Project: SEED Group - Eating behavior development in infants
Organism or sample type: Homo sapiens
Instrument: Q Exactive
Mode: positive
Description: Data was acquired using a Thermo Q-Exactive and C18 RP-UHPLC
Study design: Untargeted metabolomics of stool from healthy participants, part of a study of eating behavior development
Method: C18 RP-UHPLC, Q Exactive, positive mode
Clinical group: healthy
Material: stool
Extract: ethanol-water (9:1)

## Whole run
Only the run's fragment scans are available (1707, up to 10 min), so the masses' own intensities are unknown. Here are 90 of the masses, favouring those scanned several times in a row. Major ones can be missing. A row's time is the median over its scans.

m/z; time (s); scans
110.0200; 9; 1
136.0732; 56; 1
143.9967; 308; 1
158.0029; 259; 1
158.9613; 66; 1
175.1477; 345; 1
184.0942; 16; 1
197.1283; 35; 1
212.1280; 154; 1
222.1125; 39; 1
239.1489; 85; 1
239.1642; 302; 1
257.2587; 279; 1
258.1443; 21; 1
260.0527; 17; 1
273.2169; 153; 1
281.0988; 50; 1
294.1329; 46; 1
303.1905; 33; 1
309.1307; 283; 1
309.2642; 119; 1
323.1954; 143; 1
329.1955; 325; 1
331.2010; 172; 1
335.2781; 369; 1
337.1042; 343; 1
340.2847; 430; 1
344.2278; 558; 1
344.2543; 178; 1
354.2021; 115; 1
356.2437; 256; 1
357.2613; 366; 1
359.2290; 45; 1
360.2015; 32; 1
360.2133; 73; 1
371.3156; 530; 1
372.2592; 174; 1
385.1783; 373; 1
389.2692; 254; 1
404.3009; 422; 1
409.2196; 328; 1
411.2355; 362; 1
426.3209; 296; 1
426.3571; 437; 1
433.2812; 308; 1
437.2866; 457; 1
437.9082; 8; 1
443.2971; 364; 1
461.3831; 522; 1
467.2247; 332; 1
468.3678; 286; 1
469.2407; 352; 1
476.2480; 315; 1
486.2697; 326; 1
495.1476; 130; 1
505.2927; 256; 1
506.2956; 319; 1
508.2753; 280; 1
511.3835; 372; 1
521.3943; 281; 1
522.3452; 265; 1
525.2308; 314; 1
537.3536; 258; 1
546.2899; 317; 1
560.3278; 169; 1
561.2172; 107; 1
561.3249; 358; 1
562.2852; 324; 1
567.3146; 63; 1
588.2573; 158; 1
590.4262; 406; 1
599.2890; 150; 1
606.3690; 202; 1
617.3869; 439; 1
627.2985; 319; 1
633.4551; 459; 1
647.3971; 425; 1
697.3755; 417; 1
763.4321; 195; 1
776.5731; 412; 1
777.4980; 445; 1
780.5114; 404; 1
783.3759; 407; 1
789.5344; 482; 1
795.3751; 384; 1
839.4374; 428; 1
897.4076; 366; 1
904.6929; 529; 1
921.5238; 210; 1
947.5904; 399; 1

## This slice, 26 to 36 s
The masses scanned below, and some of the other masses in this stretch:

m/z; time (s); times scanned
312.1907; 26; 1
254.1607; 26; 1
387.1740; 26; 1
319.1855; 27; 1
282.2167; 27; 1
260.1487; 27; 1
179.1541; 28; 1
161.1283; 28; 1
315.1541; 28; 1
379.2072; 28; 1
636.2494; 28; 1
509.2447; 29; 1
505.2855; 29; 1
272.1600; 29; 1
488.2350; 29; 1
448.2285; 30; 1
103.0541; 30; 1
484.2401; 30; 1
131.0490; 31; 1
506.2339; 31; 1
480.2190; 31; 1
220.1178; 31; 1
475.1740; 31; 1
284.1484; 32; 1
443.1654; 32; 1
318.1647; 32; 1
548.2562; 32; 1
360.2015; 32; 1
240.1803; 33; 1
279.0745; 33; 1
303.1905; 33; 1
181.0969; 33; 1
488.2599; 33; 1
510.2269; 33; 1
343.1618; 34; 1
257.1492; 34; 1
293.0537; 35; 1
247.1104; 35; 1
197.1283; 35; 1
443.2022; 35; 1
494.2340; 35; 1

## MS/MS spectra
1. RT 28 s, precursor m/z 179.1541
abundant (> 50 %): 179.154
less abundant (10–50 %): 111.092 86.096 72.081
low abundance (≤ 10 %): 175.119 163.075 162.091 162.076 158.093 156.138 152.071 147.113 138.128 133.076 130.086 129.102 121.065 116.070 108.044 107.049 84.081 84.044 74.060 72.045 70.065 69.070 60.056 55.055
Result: Likely formula C11H18N2 ([M+H]+, ion C11H19N2+).
Annotated peaks:
55.055 C4H7+ loss of C7H12N2
69.070 C5H9+ loss of C6H10N2
70.065 C4H8N+ loss of C7H11N
72.081 C4H10N+ loss of C7H9N
84.081 C5H10N+ loss of C6H9N
86.096 C5H12N+ loss of C6H7N
111.092 C6H11N2+ loss of C5H8
138.128 C9H16N+ loss of C2H3N
179.154 C11H19N2+ precursor

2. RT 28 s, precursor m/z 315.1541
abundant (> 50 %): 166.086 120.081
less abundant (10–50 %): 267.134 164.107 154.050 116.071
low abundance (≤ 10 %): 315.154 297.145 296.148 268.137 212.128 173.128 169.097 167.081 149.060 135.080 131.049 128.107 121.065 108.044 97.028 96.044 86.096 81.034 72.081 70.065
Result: Ranked ion formulas (unconfirmed): C14H23N2O6+ 0.88. Top candidate: [M+H]+ of C14H22N2O6. Assuming C14H23N2O6+: peaks explained: 297.145 C14H21N2O5+, 267.134 C13H19N2O4+, 166.086 C9H12NO2+, 164.107 C10H14NO+, 154.050 C7H8NO3+, 149.060 C9H9O2+, 120.081 C8H10N+, 116.071 C5H10NO2+, 86.096 C5H12N+, 81.034 C5H5O+, 72.081 C4H10N+, 70.065 C4H8N+.

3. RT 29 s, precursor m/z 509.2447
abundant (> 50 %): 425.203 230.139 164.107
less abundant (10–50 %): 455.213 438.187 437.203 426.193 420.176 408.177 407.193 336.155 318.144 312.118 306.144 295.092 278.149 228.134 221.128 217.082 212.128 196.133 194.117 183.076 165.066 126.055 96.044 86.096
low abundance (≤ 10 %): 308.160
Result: Likely formula C20H36N4O11 ([M+H]+, ion C20H37N4O11+).
Structure candidates for C20H36N4O11 [M+H]+, most likely first:
CC(C)CC(NCC(=O)C(O)C(O)C(O)CO)C(=O)NC(CC(N)=O)C(=O)NC(C(=O)O)C(C)O (in silico), p=0.11
other, p=0.89
Annotated peaks:
86.096 C5H12N+
96.044 C5H6NO+
126.055 C6H8NO2+
164.107 C10H14NO+
165.066 C8H9N2O2+
183.076 C8H11N2O3+
194.117 C11H16NO2+
196.133 C11H18NO2+
212.128 C11H18NO3+
217.082 C8H13N2O5+
221.128 C12H17N2O2+
228.134 C10H18N3O3+
230.139 C11H20NO4+
278.149 C14H20N3O3+
336.155 C18H24O6+•
408.177 C19H26N3O7+
420.176 C20H26N3O7+
438.187 C20H28N3O8+
455.213 C20H31N4O8+ loss of 3 H2O

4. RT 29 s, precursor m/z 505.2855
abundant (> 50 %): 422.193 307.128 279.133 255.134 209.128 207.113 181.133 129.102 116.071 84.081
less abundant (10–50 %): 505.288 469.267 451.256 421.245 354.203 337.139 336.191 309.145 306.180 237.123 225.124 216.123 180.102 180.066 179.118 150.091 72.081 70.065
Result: Tentative composition C22H41N4O9+.
Annotated peaks:
70.065 C4H8N+
72.081 C4H10N+
84.081 C5H10N+
116.071 C5H10NO2+
129.102 C6H13N2O+
150.091 C9H12NO+
179.118 C10H15N2O+
180.066 C9H10NO3+
180.102 C10H14NO2+
181.133 C10H17N2O+
207.113 C11H15N2O2+
209.128 C11H17N2O2+
216.123 C10H18NO4+
225.124 C11H17N2O3+
237.123 C12H17N2O3+
255.134 C12H19N2O4+
354.203 C17H28N3O5+ loss of C5H13NO4
421.245 C21H33N4O5+
451.256 C22H35N4O6+ loss of 3 H2O
469.267 C22H37N4O7+ loss of 2 H2O
505.288 C22H41N4O9+ precursor

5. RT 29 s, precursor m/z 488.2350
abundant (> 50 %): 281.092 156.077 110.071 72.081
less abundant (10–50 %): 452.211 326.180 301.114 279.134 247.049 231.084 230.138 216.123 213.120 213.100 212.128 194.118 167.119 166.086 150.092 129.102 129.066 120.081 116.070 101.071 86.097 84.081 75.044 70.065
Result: Tentative composition C20H34N5O9+.
Structure candidates for C20H33N5O9 [M+H]+, most likely first:
Ac-SDKP, CC(=O)NC(CO)C(=O)NC(CC(=O)O)C(=O)NC(CCCCN)C(=O)N1CCCC1C(=O)O, p=0.47
other, p=0.53
Annotated peaks:
70.065 C4H8N+
72.081 C4H10N+
75.044 C3H7O2+
84.081 C5H10N+
86.097 C5H12N+
101.071 C4H9N2O+
110.071 C5H8N3+
116.070 C5H10NO2+
120.081 C8H10N+
129.066 C5H9N2O2+
129.102 C6H13N2O+
150.092 C9H12NO+
156.077 C6H10N3O2+
166.086 C9H12NO2+
167.119 C9H15N2O+
194.118 C11H16NO2+
212.128 C11H18NO3+
213.120 C5H17N4O5+
216.123 C10H18NO4+
230.138 C11H20NO4+
279.134 C14H19N2O4+
301.114 C11H17N4O6+ loss of C9H17NO3
326.180 C13H28NO8+ loss of C7H6N4O

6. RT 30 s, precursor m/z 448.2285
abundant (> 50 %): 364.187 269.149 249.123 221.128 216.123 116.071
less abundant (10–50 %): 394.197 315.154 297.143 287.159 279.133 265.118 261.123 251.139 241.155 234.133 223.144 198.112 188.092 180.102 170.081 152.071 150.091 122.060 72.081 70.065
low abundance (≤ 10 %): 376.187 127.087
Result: Likely formula C19H33N3O9 ([M+H]+, ion C19H34N3O9+).
Structure candidates for C19H33N3O9 [M+H]+, most likely first:
CC(NC(=O)C(NCC(=O)C(O)C(O)C(O)CO)C(C)C)C(=O)N1CCCC1C(=O)O (in silico), p=0.18
other, p=0.82
Annotated peaks:
70.065 C4H8N+
72.081 C4H10N+
116.071 C5H10NO2+
122.060 C7H8NO+
127.087 C6H11N2O+
150.091 C9H12NO+
152.071 C8H10NO2+
170.081 C8H12NO3+
180.102 C10H14NO2+
188.092 C8H14NO4+
198.112 C10H16NO3+
216.123 C10H18NO4+
221.128 C12H17N2O2+
223.144 C12H19N2O2+
234.133 C10H20NO5+
241.155 C12H21N2O3+
251.139 C13H19N2O3+ loss of C6H15NO6
269.149 C13H21N2O4+ loss of C6H13NO5
287.159 C13H23N2O5+ loss of C6H11NO4
297.143 C14H21N2O5+ loss of C5H13NO4
315.154 C14H23N2O6+ loss of C5H11NO3
364.187 C18H26N3O5+
376.187 C19H26N3O5+
394.197 C19H28N3O6+ loss of 3 H2O

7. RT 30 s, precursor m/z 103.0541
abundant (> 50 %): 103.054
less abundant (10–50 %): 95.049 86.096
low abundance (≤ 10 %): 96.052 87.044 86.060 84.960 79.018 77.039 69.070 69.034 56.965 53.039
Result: By mass alone: 77.039 C6H5+.

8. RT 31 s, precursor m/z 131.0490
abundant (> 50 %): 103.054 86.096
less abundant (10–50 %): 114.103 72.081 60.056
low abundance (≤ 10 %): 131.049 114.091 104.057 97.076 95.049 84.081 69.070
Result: Precursor loses CO to 103.054. By mass alone: 103.054 C8H7+, 69.070 C5H9+.

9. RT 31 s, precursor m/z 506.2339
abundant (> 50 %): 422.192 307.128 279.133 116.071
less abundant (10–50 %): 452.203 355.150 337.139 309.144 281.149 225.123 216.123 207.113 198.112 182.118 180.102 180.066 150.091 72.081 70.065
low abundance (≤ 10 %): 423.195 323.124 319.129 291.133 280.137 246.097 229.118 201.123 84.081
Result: Tentative composition C21H36N3O11+. A better scan would help confirm this.
Annotated peaks:
70.065 C4H8N+
72.081 C4H10N+
84.081 C5H10N+
116.071 C5H10NO2+
150.091 C9H12NO+
180.066 C9H10NO3+
180.102 C10H14NO2+
182.118 C10H16NO2+
198.112 C10H16NO3+
201.123 C9H17N2O3+
207.113 C11H15N2O2+
216.123 C10H18NO4+
225.123 C11H17N2O3+
229.118 C10H17N2O4+
246.097 C10H16NO6+
279.133 C14H19N2O4+
281.149 C14H21N2O4+
309.144 C15H21N2O5+ loss of C6H15NO6
355.150 C16H23N2O7+ loss of C5H13NO4
422.192 C20H28N3O7+
452.203 C21H30N3O8+ loss of 3 H2O

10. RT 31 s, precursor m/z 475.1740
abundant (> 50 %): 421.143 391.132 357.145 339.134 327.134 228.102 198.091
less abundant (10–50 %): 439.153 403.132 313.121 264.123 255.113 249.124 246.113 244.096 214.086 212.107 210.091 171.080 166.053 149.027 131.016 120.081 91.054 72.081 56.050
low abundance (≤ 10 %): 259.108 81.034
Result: Reads as metal adduct ion.

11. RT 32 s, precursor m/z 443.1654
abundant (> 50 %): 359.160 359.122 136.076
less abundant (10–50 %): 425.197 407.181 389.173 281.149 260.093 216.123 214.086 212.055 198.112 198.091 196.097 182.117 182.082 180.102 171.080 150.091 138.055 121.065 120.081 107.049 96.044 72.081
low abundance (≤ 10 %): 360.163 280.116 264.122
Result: Ranked ion formulas (unconfirmed): C19H27N2O10+ 0.54. Top candidate: [M+H]+ of C19H26N2O10. Assuming C19H27N2O10+: assigned ions: 359.122 C18H19N2O6+, 281.149 C14H21N2O4+, 264.122 C14H18NO4+, 260.093 C14H14NO4+, 216.123 C10H18NO4+, 214.086 C13H12NO2+, 212.055 C9H10NO5+, 198.112 C10H16NO3+, 198.091 C13H12NO+, 196.097 C10H14NO3+, 182.117 C10H16NO2+, 182.082 C9H12NO3+, 180.102 C10H14NO2+, 171.080 C12H11O+, 150.091 C9H12NO+, 138.055 C7H8NO2+, 136.076 C8H10NO+, 121.065 C8H9O+, 120.081 C8H10N+, 107.049 C7H7O+, 96.044 C5H6NO+, 72.081 C4H10N+.

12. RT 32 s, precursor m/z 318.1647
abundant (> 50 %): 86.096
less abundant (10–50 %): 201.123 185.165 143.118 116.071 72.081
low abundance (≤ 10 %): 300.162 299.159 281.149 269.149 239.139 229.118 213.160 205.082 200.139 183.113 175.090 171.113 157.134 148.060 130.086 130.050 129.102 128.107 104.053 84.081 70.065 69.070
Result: Tentatively Leu-Gly-Glu, CC(C)CC(N)C(=O)NCC(=O)NC(CCC(=O)O)C(=O)O or a related isomer (C13H23N3O6, [M+H]+). Class: Polypeptides.
Annotated peaks:
70.065 C4H8N+
72.081 C4H10N+
84.081 C5H10N+
86.096 C5H12N+
116.071 C5H10NO2+
128.107 C7H14NO+ loss of C6H10N2O5
129.102 C6H13N2O+ loss of C7H11NO5
143.118 C7H15N2O+ loss of C6H9NO5
148.060 C5H10NO4+ loss of C8H14N2O2
183.113 C9H15N2O2+ loss of C4H9NO4
185.165 C10H21N2O+ loss of C3H3NO5
201.123 C9H17N2O3+ loss of C4H7NO3
205.082 C7H13N2O5+ loss of C6H11NO
213.160 C11H21N2O2+ loss of C2H3NO4
229.118 C10H17N2O4+ loss of C3H7NO2
239.139 C12H19N2O3+ loss of CH5NO3

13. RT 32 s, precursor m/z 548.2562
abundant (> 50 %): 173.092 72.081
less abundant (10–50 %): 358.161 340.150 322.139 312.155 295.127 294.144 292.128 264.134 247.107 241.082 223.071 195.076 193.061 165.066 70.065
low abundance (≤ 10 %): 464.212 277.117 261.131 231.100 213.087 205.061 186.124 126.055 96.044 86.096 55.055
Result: Ranked ion formulas (unconfirmed): C22H38N5O11+ 0.17. By mass alone: 173.092 C7H13N2O3+, 126.055 C6H8NO2+, 96.044 C5H6NO+, 72.081 C4H10N+, 70.065 C4H8N+. Possible markers: 70.065 (proline immonium).

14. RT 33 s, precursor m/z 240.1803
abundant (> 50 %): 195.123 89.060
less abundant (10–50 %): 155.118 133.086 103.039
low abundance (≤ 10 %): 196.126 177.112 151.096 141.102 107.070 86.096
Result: Likely 3,6,9,12-Tetraoxatetradecan-1-ol, CCOCCOCCOCCOCCO (C10H22O5, [M+NH4]+). Class: Organooxygen compounds.
Structure candidates for C10H22O5 [M+NH4]+, most likely first:
3,6,9,12-Tetraoxatetradecan-1-ol, CCOCCOCCOCCOCCO, p=0.72
other, p=0.28
Annotated peaks:
89.060 C4H9O2+
103.039 C4H7O3+
107.070 C4H11O3+ loss of C6H15NO2
151.096 C6H15O4+ loss of C4H11NO
177.112 C8H17O4+
195.123 C8H19O5+ loss of C2H7N

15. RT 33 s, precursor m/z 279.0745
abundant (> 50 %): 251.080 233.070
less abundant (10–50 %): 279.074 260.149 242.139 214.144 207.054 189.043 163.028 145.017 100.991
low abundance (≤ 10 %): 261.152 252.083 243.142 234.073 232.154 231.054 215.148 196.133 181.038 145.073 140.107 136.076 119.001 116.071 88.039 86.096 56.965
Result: Precursor loses CO to 251.080, CH2O2 to 233.070. By mass alone: 86.096 C5H12N+.

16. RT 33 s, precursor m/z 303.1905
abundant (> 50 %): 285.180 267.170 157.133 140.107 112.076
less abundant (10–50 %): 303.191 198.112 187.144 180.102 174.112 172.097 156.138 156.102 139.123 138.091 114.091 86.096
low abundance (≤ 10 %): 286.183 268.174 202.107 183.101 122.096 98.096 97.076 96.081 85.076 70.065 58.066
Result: Tentative composition C14H27N2O5+. A better scan would help confirm this.
Annotated peaks:
58.066 C3H8N+
70.065 C4H8N+
85.076 C4H9N2+
86.096 C5H12N+
96.081 C6H10N+
97.076 C5H9N2+
98.096 C6H12N+
112.076 C6H10NO+ loss of C8H17NO4
114.091 C6H12NO+ loss of C8H15NO4
122.096 C8H12N+ loss of C6H15NO5
138.091 C8H12NO+ loss of C6H15NO4
139.123 C8H15N2+ loss of C6H12O5
140.107 C8H14NO+ loss of C6H13NO4
156.102 C8H14NO2+ loss of C6H13NO3
156.138 C9H18NO+ loss of C5H9NO4
157.133 C8H17N2O+ loss of C6H10O4
172.097 C8H14NO3+ loss of C6H13NO2
174.112 C8H16NO3+ loss of C6H11NO2
183.101 C10H15O3+ loss of C4H12N2O2
187.144 C9H19N2O2+ loss of C5H8O3
198.112 C10H16NO3+ loss of C4H11NO2
202.107 C9H16NO4+ loss of C5H11NO
267.170 C14H23N2O3+ loss of 2 H2O
285.180 C14H25N2O4+ loss of H2O
303.191 C14H27N2O5+ precursor

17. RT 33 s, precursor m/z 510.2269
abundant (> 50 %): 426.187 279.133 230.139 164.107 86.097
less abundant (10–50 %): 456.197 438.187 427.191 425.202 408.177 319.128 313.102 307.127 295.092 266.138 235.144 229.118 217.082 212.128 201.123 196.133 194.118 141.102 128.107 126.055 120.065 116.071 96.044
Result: By mass alone: 164.107 C10H14NO+, 141.102 C7H13N2O+, 128.107 C7H14NO+, 126.055 C6H8NO2+, 120.065 C4H10NO3+, 116.071 C5H10NO2+, 96.044 C5H6NO+, 86.097 C5H12N+. Possible markers: 86.097 (leucine or isoleucine immonium).

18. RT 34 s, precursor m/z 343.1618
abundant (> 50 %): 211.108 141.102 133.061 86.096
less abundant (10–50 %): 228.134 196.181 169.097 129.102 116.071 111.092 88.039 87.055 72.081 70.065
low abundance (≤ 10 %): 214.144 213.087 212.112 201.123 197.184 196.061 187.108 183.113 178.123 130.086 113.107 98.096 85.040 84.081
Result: Likely formula C14H22N4O6 ([M+H]+, ion C14H23N4O6+).
Annotated peaks:
70.065 C4H8N+
72.081 C4H10N+
84.081 C5H10N+
85.040 C3H5N2O+
86.096 C5H12N+
87.055 C3H7N2O+
88.039 C3H6NO2+
98.096 C6H12N+
111.092 C6H11N2+
113.107 C6H13N2+
116.071 C5H10NO2+
129.102 C6H13N2O+
130.086 C6H12NO2+
133.061 C4H9N2O3+
141.102 C7H13N2O+
169.097 C8H13N2O2+ loss of C6H10N2O4
178.123 C11H16NO+ loss of C3H7N3O5
183.113 C9H15N2O2+ loss of C5H8N2O4
187.108 C8H15N2O3+ loss of C6H8N2O3
196.061 C9H10NO4+ loss of C5H13N3O2
196.181 C11H22N3+ loss of C3HNO6
201.123 C9H17N2O3+ loss of C5H6N2O3
211.108 C10H15N2O3+ loss of C4H8N2O3
213.087 C9H13N2O4+ loss of C5H10N2O2
214.144 C11H20NO3+ loss of C3H3N3O3
228.134 C10H18N3O3+ loss of C4H5NO3

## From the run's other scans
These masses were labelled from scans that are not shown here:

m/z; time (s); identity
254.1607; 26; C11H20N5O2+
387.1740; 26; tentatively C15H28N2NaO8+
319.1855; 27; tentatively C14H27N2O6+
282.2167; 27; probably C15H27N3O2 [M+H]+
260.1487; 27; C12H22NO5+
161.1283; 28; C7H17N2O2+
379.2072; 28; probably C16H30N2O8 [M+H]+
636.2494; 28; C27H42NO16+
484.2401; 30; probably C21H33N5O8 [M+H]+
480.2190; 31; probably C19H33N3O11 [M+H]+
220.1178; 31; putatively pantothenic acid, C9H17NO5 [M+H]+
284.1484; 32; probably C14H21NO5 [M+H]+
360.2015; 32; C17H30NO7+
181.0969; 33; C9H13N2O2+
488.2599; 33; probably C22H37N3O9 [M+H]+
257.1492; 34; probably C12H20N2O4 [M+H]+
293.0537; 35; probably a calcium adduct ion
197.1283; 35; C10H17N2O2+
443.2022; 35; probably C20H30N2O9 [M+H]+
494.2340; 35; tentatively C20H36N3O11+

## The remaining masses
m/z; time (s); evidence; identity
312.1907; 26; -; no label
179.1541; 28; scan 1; probably C11H18N2 [M+H]+
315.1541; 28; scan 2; no label
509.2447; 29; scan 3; probably C20H36N4O11 [M+H]+
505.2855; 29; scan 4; tentatively C22H41N4O9+
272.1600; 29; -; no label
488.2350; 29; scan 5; tentatively C20H34N5O9+
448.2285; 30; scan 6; probably C19H33N3O9 [M+H]+
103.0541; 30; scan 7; no label
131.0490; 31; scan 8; no label
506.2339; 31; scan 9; tentatively C21H36N3O11+
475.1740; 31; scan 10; probably a metal adduct ion
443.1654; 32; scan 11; no label
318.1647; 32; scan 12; tentatively Leu-Gly-Glu or an isomer, C13H23N3O6 [M+H]+
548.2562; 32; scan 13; no label
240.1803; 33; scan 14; likely 3,6,9,12-Tetraoxatetradecan-1-ol, C10H22O5 [M+NH4]+, usually a lab contaminant
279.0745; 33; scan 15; no label
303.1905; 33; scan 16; tentatively C14H27N2O5+
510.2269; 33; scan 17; no label
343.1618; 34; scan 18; probably C14H22N4O6 [M+H]+
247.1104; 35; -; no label